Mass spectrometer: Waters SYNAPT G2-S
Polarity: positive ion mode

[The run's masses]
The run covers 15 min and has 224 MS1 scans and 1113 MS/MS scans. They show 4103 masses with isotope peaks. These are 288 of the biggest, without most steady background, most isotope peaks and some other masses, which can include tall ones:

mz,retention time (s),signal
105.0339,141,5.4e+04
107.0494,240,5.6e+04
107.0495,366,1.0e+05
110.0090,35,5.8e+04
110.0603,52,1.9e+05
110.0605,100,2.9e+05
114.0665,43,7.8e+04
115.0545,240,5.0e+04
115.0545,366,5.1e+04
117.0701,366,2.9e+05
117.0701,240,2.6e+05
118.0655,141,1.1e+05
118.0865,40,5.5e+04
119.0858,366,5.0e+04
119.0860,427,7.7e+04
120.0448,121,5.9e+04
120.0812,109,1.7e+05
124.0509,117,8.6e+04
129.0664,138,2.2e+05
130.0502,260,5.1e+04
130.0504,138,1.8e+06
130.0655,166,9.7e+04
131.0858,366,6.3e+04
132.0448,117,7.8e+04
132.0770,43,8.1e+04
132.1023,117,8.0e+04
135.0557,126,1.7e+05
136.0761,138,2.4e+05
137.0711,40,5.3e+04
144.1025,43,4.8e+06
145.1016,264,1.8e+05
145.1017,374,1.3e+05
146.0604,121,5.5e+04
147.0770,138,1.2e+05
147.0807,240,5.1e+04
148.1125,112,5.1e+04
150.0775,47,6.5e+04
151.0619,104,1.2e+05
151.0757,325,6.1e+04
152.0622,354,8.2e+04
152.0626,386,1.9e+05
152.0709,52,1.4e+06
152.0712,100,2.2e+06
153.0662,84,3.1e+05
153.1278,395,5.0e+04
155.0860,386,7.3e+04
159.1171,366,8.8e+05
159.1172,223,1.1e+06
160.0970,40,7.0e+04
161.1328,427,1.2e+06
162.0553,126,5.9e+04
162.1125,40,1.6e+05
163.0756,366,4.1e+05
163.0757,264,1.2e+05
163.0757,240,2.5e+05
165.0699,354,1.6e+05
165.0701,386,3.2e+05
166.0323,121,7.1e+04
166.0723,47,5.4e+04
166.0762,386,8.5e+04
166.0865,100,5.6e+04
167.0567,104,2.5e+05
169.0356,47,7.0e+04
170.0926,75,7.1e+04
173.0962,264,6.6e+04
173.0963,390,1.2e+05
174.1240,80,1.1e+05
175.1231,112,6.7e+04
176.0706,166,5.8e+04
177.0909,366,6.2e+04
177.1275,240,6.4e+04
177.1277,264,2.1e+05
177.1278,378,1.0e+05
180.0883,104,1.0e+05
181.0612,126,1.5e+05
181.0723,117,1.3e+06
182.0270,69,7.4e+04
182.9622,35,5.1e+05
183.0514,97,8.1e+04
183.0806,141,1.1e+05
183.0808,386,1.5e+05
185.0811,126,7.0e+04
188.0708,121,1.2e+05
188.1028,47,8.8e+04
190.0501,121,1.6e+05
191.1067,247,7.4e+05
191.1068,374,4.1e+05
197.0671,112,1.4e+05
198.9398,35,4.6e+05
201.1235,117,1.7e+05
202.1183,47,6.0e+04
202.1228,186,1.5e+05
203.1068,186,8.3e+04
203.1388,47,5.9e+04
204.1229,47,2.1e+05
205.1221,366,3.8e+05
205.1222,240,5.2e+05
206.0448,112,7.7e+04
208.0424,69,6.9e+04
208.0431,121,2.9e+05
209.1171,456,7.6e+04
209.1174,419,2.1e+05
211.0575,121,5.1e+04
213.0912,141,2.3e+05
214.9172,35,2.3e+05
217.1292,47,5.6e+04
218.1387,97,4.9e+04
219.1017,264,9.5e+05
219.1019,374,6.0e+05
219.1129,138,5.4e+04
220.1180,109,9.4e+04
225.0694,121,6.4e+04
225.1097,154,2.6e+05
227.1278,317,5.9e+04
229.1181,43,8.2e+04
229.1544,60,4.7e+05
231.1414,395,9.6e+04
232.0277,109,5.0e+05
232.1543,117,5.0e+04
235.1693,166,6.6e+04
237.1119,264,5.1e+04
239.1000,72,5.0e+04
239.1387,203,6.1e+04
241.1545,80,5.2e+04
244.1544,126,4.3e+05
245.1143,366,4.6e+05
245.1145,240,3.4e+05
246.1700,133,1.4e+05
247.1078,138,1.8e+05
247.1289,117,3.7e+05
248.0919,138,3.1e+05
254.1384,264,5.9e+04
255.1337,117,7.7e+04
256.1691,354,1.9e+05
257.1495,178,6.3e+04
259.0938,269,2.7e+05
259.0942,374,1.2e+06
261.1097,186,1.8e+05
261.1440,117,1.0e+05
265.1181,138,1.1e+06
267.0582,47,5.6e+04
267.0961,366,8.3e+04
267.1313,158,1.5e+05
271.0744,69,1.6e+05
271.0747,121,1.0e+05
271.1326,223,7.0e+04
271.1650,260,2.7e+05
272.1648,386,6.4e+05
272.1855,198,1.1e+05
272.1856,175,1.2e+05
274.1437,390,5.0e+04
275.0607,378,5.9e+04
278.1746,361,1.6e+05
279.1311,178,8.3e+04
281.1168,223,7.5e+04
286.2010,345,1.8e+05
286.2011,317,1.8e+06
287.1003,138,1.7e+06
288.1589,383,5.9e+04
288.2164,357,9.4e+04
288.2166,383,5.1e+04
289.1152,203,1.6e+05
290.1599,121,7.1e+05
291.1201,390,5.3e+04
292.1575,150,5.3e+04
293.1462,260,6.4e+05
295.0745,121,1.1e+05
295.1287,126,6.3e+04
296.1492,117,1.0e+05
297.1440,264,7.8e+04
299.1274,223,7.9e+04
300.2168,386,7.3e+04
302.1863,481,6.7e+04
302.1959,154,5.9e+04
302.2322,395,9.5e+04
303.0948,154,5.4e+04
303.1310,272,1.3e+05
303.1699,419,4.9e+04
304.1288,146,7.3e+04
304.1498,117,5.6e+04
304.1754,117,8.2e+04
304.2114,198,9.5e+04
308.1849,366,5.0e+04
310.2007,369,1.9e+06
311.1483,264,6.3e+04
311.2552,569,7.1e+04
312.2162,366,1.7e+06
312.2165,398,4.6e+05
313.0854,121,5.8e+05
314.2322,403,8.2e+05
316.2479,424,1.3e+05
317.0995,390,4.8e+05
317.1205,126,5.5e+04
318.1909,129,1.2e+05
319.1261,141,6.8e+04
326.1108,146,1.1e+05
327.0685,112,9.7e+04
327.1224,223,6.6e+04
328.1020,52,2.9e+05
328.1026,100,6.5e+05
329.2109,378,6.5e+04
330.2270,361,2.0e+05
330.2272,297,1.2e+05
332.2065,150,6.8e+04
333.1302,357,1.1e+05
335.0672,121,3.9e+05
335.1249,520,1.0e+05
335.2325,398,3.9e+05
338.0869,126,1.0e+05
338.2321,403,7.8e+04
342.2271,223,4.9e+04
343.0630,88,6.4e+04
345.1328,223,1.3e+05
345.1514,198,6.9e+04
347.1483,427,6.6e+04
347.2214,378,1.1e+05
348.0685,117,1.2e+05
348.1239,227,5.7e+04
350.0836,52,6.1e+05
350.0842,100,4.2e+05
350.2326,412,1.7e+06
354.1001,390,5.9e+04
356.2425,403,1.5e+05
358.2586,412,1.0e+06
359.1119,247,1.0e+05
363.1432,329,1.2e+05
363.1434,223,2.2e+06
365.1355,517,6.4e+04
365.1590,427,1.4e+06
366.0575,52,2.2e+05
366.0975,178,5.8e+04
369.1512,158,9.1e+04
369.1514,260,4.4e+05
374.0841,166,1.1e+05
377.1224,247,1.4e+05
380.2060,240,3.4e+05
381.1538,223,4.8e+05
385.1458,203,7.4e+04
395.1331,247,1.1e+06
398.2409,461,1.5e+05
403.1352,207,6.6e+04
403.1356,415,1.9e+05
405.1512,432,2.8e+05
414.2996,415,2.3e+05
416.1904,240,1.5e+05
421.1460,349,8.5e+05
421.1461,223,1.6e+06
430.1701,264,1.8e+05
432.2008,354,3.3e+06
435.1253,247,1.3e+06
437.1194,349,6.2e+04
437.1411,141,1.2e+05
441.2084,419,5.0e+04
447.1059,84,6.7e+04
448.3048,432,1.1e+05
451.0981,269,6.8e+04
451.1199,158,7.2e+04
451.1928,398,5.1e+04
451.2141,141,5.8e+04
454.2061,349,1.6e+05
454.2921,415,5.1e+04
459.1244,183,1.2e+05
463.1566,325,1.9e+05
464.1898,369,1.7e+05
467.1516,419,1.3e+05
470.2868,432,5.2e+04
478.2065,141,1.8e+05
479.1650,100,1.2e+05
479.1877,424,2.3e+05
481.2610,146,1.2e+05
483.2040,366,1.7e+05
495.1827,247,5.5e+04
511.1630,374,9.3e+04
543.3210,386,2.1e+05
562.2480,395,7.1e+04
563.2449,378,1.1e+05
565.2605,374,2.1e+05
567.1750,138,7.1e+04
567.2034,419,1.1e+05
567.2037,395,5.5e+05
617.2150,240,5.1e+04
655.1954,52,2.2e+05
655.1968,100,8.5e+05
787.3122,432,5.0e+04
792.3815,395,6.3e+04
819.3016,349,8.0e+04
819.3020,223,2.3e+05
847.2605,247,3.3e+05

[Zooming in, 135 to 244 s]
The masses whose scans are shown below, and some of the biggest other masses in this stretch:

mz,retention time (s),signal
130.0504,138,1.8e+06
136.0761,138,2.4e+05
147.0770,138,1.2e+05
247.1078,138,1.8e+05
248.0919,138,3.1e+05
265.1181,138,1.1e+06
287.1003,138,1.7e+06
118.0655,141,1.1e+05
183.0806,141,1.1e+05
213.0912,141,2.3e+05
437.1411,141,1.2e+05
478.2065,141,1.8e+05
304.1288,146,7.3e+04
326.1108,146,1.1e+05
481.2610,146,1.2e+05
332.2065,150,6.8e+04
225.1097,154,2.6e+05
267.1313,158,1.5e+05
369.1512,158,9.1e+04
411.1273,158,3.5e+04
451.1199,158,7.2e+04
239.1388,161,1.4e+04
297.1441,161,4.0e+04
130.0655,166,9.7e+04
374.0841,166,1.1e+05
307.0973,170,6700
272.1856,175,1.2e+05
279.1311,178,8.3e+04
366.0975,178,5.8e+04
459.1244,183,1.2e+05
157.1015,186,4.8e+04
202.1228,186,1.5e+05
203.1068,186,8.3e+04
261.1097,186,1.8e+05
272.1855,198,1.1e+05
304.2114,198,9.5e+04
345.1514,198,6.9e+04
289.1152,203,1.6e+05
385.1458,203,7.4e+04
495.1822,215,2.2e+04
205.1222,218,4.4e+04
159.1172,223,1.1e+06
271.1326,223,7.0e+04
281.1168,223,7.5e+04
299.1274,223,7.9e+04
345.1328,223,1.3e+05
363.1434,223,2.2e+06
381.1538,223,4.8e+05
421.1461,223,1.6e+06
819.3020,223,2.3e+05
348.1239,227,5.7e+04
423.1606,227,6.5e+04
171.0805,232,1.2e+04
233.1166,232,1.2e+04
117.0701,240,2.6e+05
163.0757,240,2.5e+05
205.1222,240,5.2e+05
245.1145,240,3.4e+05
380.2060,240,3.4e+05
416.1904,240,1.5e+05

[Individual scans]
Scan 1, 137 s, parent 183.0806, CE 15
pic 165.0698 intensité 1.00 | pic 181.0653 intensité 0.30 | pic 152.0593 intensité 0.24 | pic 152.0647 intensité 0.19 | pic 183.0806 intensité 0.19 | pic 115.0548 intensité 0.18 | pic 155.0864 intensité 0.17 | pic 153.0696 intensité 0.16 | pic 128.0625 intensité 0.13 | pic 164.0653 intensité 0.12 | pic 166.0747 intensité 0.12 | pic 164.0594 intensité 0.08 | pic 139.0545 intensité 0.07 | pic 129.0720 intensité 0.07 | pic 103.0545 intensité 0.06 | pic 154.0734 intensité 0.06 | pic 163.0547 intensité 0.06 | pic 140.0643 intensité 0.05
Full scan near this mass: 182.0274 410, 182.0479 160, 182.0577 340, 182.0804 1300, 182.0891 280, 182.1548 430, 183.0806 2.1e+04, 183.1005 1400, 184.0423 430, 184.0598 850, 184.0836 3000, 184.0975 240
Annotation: The ion is C13H11O+. (p = 0.99).
Fragment ions:
183.0806 = C13H11O+ precursor
165.0698 = C13H9+ (loss of H2O)
155.0864 = C12H11+ (loss of CO)
153.0696 = C12H9+ (loss of CH2O)
139.0545 = C11H7+ (loss of C2H4O)
115.0548 = C9H7+ (loss of C4H4O)
103.0545 = C8H7+ (loss of C5H4O)

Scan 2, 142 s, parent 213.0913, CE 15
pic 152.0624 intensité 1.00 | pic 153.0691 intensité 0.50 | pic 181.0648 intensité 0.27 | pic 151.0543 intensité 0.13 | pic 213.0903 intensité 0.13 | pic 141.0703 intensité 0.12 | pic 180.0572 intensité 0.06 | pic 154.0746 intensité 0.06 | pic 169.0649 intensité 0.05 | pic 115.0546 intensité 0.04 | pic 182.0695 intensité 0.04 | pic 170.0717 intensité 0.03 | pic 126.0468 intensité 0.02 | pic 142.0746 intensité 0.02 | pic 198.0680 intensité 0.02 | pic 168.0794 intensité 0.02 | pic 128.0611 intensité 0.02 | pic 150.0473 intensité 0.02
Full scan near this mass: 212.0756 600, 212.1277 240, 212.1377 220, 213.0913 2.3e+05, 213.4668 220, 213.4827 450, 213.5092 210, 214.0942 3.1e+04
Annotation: The ion is C14H13O2+. (p = 1.00).
Fragment ions:
213.0903 = C14H13O2+ precursor
181.0648 = C13H9O+ (loss of CH4O)
169.0649 = C12H9O+ (loss of C2H4O)
153.0691 = C12H9+ (loss of C2H4O2)
151.0543 = C12H7+ (loss of C2H6O2)
141.0703 = C11H9+ (loss of C3H4O2)
115.0546 = C9H7+ (loss of C5H6O2)

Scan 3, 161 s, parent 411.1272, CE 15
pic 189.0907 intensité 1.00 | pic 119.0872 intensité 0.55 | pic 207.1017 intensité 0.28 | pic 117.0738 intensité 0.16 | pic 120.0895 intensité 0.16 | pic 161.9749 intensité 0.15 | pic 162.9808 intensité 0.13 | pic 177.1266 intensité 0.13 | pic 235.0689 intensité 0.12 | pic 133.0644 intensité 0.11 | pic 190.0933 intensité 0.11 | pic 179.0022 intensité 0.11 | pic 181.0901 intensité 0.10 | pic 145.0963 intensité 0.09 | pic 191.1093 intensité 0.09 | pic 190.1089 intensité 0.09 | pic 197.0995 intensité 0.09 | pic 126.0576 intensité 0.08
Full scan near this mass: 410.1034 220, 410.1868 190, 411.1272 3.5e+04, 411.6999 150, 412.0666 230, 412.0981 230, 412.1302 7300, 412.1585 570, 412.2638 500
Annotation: Small ions: 145.0963 C6H13N2O2+.

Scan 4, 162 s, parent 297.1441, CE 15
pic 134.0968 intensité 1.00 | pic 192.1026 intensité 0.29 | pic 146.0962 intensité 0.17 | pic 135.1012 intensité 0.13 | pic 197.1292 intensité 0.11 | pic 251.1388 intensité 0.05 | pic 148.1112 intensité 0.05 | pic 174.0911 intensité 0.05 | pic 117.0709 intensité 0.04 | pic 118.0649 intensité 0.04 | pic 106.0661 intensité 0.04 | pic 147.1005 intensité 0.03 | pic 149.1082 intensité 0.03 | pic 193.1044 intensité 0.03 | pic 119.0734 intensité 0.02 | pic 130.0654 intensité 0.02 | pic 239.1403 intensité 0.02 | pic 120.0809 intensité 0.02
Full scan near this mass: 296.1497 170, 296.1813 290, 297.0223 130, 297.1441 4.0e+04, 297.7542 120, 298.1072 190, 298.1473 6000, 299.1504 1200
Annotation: Tentative composition C14H21N2O5+. (p = 0.80).
Fragment ions:
251.1388 = C13H19N2O3+ (loss of CH2O2)
197.1292 = C10H17N2O2+
192.1026 = C11H14NO2+
174.0911 = C11H12NO+
148.1112 = C10H14N+
146.0962 = C10H12N+
134.0968 = C9H12N+
118.0649 = C8H8N+
117.0709 = C9H9+

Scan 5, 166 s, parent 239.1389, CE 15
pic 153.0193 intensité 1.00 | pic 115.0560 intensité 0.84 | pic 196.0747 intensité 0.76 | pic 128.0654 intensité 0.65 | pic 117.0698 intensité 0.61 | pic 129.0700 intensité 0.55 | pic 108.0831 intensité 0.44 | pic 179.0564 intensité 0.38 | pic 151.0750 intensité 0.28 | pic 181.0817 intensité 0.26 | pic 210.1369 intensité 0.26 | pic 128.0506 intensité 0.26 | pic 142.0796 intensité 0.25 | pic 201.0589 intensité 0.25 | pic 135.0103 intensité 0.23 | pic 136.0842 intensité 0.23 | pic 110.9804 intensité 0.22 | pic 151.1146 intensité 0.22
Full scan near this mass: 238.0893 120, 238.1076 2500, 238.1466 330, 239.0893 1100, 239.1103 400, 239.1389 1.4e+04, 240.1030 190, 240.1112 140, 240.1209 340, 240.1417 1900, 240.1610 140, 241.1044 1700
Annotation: Tentative composition C12H19N2O3+. Another ion of the same compound would help confirm this. Some main peaks are unassigned, so the spectrum may be mixed.

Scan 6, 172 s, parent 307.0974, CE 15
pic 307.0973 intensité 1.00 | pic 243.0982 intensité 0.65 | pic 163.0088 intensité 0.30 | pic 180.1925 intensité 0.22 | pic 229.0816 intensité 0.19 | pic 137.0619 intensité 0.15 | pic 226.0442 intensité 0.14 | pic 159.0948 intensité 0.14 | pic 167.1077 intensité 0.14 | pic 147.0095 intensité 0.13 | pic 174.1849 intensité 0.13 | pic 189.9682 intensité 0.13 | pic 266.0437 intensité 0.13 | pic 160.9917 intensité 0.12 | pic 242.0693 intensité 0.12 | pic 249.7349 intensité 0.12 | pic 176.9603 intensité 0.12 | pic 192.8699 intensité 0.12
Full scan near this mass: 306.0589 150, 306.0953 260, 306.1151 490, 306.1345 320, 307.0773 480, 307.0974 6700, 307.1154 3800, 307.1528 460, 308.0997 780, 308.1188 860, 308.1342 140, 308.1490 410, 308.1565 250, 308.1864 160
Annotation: No annotation. The spectrum may be mixed.

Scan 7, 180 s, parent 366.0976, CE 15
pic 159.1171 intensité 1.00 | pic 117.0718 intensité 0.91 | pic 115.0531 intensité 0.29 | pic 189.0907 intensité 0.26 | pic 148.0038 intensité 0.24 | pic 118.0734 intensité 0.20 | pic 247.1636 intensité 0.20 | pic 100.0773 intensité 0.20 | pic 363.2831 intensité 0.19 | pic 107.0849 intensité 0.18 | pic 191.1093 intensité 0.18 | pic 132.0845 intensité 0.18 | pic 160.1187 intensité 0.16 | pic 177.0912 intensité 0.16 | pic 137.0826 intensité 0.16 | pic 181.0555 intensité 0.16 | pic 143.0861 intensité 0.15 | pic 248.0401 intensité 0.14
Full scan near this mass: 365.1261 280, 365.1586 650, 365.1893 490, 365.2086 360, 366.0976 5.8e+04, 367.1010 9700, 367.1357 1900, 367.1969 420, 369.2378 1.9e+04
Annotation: Small ions: 159.1171 C12H15+, 143.0861 C11H11+.

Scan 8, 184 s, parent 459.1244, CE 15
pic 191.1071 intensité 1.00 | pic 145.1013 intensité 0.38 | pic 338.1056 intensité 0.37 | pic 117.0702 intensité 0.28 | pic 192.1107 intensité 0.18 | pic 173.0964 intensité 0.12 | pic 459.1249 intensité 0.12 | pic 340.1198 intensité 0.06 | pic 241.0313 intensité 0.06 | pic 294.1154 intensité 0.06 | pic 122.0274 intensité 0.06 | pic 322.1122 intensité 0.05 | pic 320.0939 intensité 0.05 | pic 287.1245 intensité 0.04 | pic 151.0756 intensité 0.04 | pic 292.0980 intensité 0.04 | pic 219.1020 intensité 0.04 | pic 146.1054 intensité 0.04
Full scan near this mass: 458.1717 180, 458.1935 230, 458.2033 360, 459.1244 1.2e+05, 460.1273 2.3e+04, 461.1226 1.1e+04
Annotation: Ion C19H27N2O7S2+, likely [M+H]+ of C19H26N2O7S2; structure open. (p = 0.97). Likely class: Carboxylic acids and derivatives.
Possible structures for C19H26N2O7S2 [M+H]+ (probability):
0.17 CC(Cc1ccc(C(C)C(=O)NC(CSSCC(N)C(=O)O)C(=O)O)cc1)C(=O)O (in silico)
0.83 none of these
Fragment ions:
459.1249 = C19H27N2O7S2+ precursor
338.1056 = C16H20NO5S+
320.0939 = C16H18NO4S+
294.1154 = C15H20NO3S+
191.1071 = C12H15O2+
173.0964 = C12H13O+
151.0756 = C9H11O2+
145.1013 = C11H13+
122.0274 = C3H8NO2S+
117.0702 = C9H9+

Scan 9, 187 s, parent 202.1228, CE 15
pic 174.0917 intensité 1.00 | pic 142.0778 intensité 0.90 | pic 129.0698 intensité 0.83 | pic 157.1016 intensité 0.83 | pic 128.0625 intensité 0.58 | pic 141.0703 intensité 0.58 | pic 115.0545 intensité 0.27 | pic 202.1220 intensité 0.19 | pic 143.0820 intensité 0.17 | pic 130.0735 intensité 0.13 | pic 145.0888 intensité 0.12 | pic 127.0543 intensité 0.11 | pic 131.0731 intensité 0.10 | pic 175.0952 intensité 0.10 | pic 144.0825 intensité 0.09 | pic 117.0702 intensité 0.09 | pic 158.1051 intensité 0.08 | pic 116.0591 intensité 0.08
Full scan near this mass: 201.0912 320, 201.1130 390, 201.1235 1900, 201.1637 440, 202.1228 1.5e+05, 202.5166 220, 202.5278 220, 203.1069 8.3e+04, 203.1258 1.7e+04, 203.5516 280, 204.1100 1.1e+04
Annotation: The ion is C13H16NO+. (p = 0.99).
Fragment ions:
202.1220 = C13H16NO+ precursor
174.0917 = C11H12NO+ (loss of C2H4)
157.1016 = C12H13+ (loss of CH3NO)
141.0703 = C11H9+ (loss of C2H7NO)
129.0698 = C10H9+ (loss of C3H7NO)
127.0543 = C10H7+ (loss of C3H9NO)
117.0702 = C9H9+ (loss of C4H7NO)
115.0545 = C9H7+ (loss of C4H9NO)

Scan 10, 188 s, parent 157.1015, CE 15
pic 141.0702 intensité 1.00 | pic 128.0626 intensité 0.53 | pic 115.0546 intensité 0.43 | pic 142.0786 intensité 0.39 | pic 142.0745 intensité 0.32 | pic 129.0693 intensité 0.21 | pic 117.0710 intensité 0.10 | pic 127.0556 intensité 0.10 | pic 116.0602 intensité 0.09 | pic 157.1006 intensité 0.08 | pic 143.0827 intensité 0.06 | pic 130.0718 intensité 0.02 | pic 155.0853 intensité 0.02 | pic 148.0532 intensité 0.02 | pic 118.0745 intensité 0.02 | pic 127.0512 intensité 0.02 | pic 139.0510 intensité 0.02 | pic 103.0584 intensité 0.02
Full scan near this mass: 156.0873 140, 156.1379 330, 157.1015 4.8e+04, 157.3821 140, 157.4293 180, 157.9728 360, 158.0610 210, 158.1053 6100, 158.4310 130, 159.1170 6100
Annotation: Elutes with scan 9, whose fragments include this mass, so it may be a piece formed before the scan. Going by this scan only: The ion is C12H13+. (p = 1.00).
Fragment ions:
157.1006 = C12H13+ precursor
141.0702 = C11H9+ (loss of CH4)
129.0693 = C10H9+ (loss of C2H4)
127.0556 = C10H7+ (loss of C2H6)
117.0710 = C9H9+ (loss of C3H4)
115.0546 = C9H7+ (loss of C3H6)

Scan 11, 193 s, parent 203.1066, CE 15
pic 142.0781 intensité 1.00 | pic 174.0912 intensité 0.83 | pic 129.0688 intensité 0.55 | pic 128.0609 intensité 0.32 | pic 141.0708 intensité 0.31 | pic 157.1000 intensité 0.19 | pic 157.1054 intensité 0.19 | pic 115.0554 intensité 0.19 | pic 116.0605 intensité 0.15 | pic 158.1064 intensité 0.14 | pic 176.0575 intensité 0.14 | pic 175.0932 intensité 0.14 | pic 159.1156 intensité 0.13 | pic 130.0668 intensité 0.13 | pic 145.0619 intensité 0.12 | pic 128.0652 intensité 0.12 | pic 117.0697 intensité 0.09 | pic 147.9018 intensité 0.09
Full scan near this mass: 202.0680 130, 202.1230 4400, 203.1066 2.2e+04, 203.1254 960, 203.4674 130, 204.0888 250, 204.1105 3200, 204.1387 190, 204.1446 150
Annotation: The ion is C13H15O2+. (p = 0.94).
Possible structures for C13H14O2 [M+H]+ (probability):
0.10 Incrustoporin, CCC1C=C(c2ccc(C)cc2)C(=O)O1
0.03 5-methyl-6-prop-2-enyl-3,4-dihydroisochromen-1-one, C=CCc1ccc2c(c1C)CCOC2=O
0.87 none of these
Fragment ions:
159.1156 = C12H15+ (loss of CO2)
157.1000 = C12H13+ (loss of CH2O2)
141.0708 = C11H9+ (loss of C2H6O2)
129.0688 = C10H9+ (loss of C3H6O2)
117.0697 = C9H9+ (loss of C4H6O2)
115.0554 = C9H7+ (loss of C4H8O2)

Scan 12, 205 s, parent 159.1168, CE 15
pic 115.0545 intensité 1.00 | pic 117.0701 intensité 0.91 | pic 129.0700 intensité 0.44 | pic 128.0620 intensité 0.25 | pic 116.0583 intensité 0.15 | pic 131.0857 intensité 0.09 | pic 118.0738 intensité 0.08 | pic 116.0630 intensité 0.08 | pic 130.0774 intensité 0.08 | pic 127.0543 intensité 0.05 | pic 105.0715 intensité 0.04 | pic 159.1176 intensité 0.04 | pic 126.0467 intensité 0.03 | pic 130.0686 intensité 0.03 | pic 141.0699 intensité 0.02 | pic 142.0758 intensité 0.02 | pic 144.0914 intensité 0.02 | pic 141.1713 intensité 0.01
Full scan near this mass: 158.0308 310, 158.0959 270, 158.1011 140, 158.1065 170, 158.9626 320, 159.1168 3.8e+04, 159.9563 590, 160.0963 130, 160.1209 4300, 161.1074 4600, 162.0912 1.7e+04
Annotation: The ion is C12H15+. (p = 1.00).
Fragment ions:
159.1176 = C12H15+ precursor
131.0857 = C10H11+ (loss of C2H4)
129.0700 = C10H9+ (loss of C2H6)
117.0701 = C9H9+ (loss of C3H6)
115.0545 = C9H7+ (loss of C3H8)

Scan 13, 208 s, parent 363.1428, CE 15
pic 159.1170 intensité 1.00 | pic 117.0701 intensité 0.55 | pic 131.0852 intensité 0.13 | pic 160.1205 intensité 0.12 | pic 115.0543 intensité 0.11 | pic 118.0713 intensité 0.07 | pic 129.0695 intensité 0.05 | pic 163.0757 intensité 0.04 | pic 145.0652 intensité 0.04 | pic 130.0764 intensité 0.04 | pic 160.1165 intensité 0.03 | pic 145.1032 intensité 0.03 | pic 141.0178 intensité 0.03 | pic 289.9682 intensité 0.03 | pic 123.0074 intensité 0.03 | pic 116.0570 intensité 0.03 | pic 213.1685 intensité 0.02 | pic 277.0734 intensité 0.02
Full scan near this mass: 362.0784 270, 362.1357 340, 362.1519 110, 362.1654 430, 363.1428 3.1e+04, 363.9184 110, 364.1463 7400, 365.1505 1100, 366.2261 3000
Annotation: The ion is C19H23O7+. (p = 0.98).
Fragment ions:
163.0757 = C10H11O2+
159.1170 = C12H15+
145.0652 = C10H9O+
131.0852 = C10H11+
129.0695 = C10H9+
117.0701 = C9H9+
115.0543 = C9H7+

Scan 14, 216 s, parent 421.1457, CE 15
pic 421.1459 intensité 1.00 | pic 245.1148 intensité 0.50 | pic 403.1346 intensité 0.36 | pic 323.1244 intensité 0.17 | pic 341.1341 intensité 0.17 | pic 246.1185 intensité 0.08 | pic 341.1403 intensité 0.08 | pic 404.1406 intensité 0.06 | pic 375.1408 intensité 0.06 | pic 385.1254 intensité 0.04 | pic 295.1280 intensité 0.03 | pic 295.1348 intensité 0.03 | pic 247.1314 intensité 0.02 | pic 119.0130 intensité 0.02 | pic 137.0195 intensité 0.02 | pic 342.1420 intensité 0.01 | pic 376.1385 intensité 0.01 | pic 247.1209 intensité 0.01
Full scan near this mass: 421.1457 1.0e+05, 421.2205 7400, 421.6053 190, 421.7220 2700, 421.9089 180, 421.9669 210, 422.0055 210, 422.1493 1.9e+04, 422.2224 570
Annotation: Ion C19H26NaO9+, likely [M+Na]+ of C19H26O9; structure open. (p = 0.93).
Fragment ions:
421.1459 = C19H26NaO9+ precursor
403.1346 = C19H24NaO8+ (loss of H2O)
375.1408 = C18H24NaO7+ (loss of CH2O2)
341.1341 = C18H22NaO5+ (loss of CH4O4)
245.1148 = C13H18NaO3+

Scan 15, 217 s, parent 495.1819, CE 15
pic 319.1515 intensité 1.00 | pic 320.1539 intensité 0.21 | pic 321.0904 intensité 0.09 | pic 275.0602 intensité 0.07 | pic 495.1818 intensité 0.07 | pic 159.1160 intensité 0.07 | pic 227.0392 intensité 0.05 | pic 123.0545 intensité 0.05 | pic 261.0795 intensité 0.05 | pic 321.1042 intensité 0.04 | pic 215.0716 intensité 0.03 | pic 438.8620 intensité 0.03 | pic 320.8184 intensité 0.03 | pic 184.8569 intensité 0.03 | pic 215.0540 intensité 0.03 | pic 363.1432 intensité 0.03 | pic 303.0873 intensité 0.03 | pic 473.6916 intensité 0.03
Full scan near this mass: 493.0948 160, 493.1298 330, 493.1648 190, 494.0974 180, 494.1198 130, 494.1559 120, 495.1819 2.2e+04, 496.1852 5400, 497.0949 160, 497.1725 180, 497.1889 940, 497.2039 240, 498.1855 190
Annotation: Tentative composition C22H32NaO11+. Another ion of the same compound would help confirm this. (p = 0.51).
Fragment ions:
495.1818 = C22H32NaO11+ precursor
319.1515 = C16H24NaO5+
275.0602 = C7H15O11+
227.0392 = C6H11O9+
159.1160 = C12H15+

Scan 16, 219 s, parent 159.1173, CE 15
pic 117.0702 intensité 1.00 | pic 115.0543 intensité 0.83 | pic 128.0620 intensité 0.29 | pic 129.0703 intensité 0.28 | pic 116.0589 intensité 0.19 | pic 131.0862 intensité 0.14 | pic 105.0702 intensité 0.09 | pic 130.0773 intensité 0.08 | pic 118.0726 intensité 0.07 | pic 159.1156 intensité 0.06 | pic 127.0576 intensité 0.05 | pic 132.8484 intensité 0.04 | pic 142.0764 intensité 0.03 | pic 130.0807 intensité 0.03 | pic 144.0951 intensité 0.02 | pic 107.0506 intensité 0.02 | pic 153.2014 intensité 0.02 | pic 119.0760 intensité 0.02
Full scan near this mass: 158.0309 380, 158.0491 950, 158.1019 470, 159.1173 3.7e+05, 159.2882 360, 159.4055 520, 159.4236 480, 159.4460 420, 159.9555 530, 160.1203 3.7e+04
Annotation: Comes out with scan 13, which has this ion among its fragments, so it may be a piece formed before the scan. Without that clue: The ion is C12H15+. (p = 1.00).
Fragment ions:
159.1156 = C12H15+ precursor
131.0862 = C10H11+ (loss of C2H4)
129.0703 = C10H9+ (loss of C2H6)
117.0702 = C9H9+ (loss of C3H6)
115.0543 = C9H7+ (loss of C3H8)
105.0702 = C8H9+ (loss of C4H6)

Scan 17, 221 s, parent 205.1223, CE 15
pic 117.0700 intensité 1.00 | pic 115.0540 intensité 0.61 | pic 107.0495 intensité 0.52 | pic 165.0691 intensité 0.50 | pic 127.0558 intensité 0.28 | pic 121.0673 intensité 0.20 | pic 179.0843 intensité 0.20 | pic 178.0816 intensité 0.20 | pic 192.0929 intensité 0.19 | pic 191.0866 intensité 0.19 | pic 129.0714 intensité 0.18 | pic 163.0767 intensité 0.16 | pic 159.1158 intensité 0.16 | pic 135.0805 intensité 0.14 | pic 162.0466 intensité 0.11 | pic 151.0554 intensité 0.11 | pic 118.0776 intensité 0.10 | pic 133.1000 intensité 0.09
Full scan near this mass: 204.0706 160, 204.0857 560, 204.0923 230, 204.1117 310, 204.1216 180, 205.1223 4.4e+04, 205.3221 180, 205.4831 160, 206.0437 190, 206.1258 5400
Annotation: The ion is C13H17O2+. (p = 0.96).
Fragment ions:
163.0767 = C10H11O2+ (loss of C3H6)
159.1158 = C12H15+ (loss of CH2O2)
135.0805 = C9H11O+ (loss of C4H6O)
133.1000 = C10H13+ (loss of C3H4O2)
129.0714 = C10H9+ (loss of C3H8O2)
117.0700 = C9H9+ (loss of C4H8O2)
115.0540 = C9H7+ (loss of C4H10O2)
107.0495 = C7H7O+ (loss of C6H10O)

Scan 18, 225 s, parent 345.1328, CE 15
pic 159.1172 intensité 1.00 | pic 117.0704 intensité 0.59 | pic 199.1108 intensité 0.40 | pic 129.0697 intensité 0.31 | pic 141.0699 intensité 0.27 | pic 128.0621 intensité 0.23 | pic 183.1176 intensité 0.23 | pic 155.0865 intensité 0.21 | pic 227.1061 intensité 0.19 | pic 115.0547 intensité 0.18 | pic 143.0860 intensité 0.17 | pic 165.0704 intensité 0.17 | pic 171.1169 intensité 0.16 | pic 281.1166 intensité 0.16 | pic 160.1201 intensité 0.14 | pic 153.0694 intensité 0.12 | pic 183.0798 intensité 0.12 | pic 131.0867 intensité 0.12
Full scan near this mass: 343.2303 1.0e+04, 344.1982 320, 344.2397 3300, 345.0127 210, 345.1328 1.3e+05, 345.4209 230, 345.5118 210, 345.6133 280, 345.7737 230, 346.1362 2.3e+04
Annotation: Ion C19H21O6+, likely [M+H]+ of C19H20O6; structure open. (p = 0.74).
Fragment ions:
281.1166 = C18H17O3+ (loss of CH2O2 + H2O)
227.1061 = C15H15O2+
199.1108 = C14H15O+
183.1176 = C14H15+
183.0798 = C13H11O+
171.1169 = C13H15+
165.0704 = C13H9+
159.1172 = C12H15+
155.0865 = C12H11+
153.0694 = C12H9+
143.0860 = C11H11+
141.0699 = C11H9+
131.0867 = C10H11+
129.0697 = C10H9+
117.0704 = C9H9+
115.0547 = C9H7+

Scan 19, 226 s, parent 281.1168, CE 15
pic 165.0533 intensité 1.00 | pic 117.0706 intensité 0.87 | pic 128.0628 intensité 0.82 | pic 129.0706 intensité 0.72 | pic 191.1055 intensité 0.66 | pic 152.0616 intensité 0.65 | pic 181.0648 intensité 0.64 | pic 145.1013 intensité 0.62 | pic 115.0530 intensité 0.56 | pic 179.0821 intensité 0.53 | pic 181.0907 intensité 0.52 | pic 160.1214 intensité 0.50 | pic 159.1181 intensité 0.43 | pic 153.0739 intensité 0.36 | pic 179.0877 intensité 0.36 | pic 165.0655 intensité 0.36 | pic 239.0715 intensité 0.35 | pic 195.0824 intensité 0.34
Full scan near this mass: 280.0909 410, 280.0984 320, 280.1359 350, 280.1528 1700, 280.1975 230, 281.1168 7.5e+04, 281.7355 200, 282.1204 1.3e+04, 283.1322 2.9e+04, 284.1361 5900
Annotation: Comes out with scan 18, which has this ion among its fragments, so it may be a piece formed before the scan. Going by this scan only: Tentative composition C18H17O3+. (p = 0.60).
Possible structures for C18H16O3 [M+H]+ (probability):
0.19 6-acetyl-3-(furan-2-yl)-5-phenylcyclohex-2-en-1-one, CC(=O)C1C(=O)C=C(c2ccco2)CC1c1ccccc1
0.81 none of these
Fragment ions:
239.0715 = C15H11O3+ (loss of C3H6)
195.0824 = C14H11O+ (loss of C4H6O2)
181.0648 = C13H9O+
165.0533 = C9H9O3+
145.1013 = C11H13+
129.0706 = C10H9+
117.0706 = C9H9+
115.0530 = C9H7+

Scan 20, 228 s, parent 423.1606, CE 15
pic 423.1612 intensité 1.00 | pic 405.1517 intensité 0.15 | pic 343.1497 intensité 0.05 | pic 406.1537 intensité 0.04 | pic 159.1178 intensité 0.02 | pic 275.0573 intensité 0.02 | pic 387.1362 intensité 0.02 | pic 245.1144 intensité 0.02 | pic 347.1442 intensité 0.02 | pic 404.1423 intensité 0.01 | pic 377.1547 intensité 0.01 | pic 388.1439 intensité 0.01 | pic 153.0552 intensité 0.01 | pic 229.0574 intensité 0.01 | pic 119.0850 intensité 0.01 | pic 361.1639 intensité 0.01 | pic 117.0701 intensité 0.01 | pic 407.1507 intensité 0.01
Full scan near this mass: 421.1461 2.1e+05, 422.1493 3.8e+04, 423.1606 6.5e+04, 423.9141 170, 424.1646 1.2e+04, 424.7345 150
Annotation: Mass differences fit H2O to 405.1517. Small ions: 159.1178 C12H15+, 117.0701 C9H9+. Ranked ion formulas (unconfirmed): C20H27N2O6S+ 0.12.

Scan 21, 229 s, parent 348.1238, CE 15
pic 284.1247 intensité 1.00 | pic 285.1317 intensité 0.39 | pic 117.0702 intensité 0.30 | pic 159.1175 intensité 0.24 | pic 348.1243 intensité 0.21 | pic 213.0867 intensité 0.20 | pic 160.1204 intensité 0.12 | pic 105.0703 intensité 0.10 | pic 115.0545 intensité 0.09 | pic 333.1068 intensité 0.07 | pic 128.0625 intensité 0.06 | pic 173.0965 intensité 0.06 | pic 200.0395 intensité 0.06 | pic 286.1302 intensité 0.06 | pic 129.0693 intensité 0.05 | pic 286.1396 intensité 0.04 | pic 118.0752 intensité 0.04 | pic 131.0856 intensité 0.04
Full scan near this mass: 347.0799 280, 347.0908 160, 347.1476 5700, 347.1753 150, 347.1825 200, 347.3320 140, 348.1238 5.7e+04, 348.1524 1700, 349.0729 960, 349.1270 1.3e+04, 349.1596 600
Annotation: Small ions: 159.1175 C12H15+, 117.0702 C9H9+, 115.0545 C9H7+, 105.0703 C8H9+.

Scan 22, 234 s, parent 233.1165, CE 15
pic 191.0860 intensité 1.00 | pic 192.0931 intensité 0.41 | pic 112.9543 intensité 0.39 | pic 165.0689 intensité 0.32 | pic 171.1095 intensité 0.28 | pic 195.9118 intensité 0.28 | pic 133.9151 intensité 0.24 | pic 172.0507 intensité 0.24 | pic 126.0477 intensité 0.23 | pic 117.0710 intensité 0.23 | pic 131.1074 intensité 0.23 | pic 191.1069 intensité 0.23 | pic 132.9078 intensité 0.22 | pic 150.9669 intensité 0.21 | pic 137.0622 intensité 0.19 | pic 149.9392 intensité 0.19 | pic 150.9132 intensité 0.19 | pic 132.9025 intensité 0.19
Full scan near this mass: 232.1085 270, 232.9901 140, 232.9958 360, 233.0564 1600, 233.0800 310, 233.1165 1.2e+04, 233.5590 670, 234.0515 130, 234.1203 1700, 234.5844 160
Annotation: Tentative composition C14H17O3+. Some main peaks are unassigned, so the spectrum may be mixed.

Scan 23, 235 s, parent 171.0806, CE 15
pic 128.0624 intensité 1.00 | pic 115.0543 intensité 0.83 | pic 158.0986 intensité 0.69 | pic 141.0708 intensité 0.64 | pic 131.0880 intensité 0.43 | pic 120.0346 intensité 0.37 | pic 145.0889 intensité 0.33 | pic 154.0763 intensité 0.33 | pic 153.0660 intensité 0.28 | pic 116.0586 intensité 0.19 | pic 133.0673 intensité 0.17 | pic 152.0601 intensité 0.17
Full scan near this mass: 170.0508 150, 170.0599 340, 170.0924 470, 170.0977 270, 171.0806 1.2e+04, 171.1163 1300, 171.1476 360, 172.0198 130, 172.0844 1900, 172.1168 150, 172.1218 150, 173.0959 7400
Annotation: Ion C12H11O+, likely [M+H]+ of C12H10O; structure open.

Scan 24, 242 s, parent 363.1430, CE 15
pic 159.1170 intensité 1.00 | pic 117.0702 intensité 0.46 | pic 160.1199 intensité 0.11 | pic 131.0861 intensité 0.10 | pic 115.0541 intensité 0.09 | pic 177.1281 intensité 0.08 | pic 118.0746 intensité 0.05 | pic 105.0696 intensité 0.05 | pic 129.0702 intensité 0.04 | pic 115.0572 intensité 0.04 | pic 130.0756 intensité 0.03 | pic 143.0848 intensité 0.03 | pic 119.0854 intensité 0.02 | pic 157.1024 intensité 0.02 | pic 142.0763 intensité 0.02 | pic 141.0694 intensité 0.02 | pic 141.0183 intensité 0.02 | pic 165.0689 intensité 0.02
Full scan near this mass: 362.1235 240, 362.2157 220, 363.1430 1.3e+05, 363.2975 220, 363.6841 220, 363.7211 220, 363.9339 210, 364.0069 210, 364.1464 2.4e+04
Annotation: The ion is C19H23O7+. (p = 0.98).
Fragment ions:
177.1281 = C12H17O+
159.1170 = C12H15+
131.0861 = C10H11+
129.0702 = C10H9+
117.0702 = C9H9+
115.0541 = C9H7+
105.0696 = C8H9+

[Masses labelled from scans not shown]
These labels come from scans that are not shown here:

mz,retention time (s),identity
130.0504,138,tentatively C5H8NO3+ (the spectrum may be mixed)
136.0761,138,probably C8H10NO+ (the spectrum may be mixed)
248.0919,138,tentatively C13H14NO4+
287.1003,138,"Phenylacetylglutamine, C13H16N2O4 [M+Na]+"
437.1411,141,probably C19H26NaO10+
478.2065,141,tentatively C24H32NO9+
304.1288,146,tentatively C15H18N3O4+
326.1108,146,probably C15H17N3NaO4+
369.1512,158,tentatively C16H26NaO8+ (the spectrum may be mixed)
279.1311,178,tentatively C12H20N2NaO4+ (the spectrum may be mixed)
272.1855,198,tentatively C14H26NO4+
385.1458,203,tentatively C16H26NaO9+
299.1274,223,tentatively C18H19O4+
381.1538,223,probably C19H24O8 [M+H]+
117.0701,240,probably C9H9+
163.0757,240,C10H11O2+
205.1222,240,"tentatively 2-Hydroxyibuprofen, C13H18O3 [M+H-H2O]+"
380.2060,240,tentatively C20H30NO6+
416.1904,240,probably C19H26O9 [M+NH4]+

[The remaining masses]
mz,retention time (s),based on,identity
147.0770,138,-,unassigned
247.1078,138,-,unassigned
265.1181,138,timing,probably [M+H]+ of the molecule that gives 287.1003 (Phenylacetylglutamine)
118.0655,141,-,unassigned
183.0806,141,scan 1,C13H11O+
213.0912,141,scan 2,C14H13O2+
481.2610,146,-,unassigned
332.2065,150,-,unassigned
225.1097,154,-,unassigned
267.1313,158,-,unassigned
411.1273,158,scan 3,unassigned
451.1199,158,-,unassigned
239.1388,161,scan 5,tentatively C12H19N2O3+ (the spectrum may be mixed)
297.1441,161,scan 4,tentatively C14H21N2O5+
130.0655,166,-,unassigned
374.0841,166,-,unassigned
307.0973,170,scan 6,unassigned
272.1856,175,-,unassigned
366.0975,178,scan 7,unassigned
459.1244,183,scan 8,probably C19H26N2O7S2 [M+H]+
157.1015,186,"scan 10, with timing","C12H13+, probably an in-source fragment of the molecule that gives 202.1228 (C13H16NO+)"
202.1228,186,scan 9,C13H16NO+
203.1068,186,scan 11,C13H15O2+
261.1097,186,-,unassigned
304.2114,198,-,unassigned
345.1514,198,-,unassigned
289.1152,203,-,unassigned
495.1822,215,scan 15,tentatively C22H32NaO11+
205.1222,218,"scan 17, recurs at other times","C13H17O2+ (perhaps background, or a peak's tail)"
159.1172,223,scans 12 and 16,C12H15+
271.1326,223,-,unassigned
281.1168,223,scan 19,tentatively C18H17O3+
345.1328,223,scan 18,probably C19H20O6 [M+H]+
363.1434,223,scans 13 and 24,C19H23O7+
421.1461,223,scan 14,probably C19H26O9 [M+Na]+
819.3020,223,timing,probably [2M+Na]+ of the molecule that gives 421.1461 (C19H26O9)
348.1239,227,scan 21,unassigned
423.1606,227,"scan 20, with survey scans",probably an isotope peak of 421.1461
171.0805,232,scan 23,probably C12H10O [M+H]+
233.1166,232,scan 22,tentatively C14H17O3+ (the spectrum may be mixed)
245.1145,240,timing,probably [M+Na]+ of the molecule that gives 205.1222 (tentatively 2-Hydroxyibuprofen)

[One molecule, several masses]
- At 138 s, 2 masses probably come from one molecule, Phenylacetylglutamine (C13H16N2O4): 287.1003 [M+Na]+ and 265.1181 [M+H]+.
- At 223 s, 2 masses probably come from one molecule, C19H26O9: 421.1461 [M+Na]+ and 819.3020 [2M+Na]+.
- At 240 s, 2 masses probably come from one molecule, tentatively 2-Hydroxyibuprofen (C13H18O3): 205.1222 [M+H-H2O]+ and 245.1145 [M+Na]+.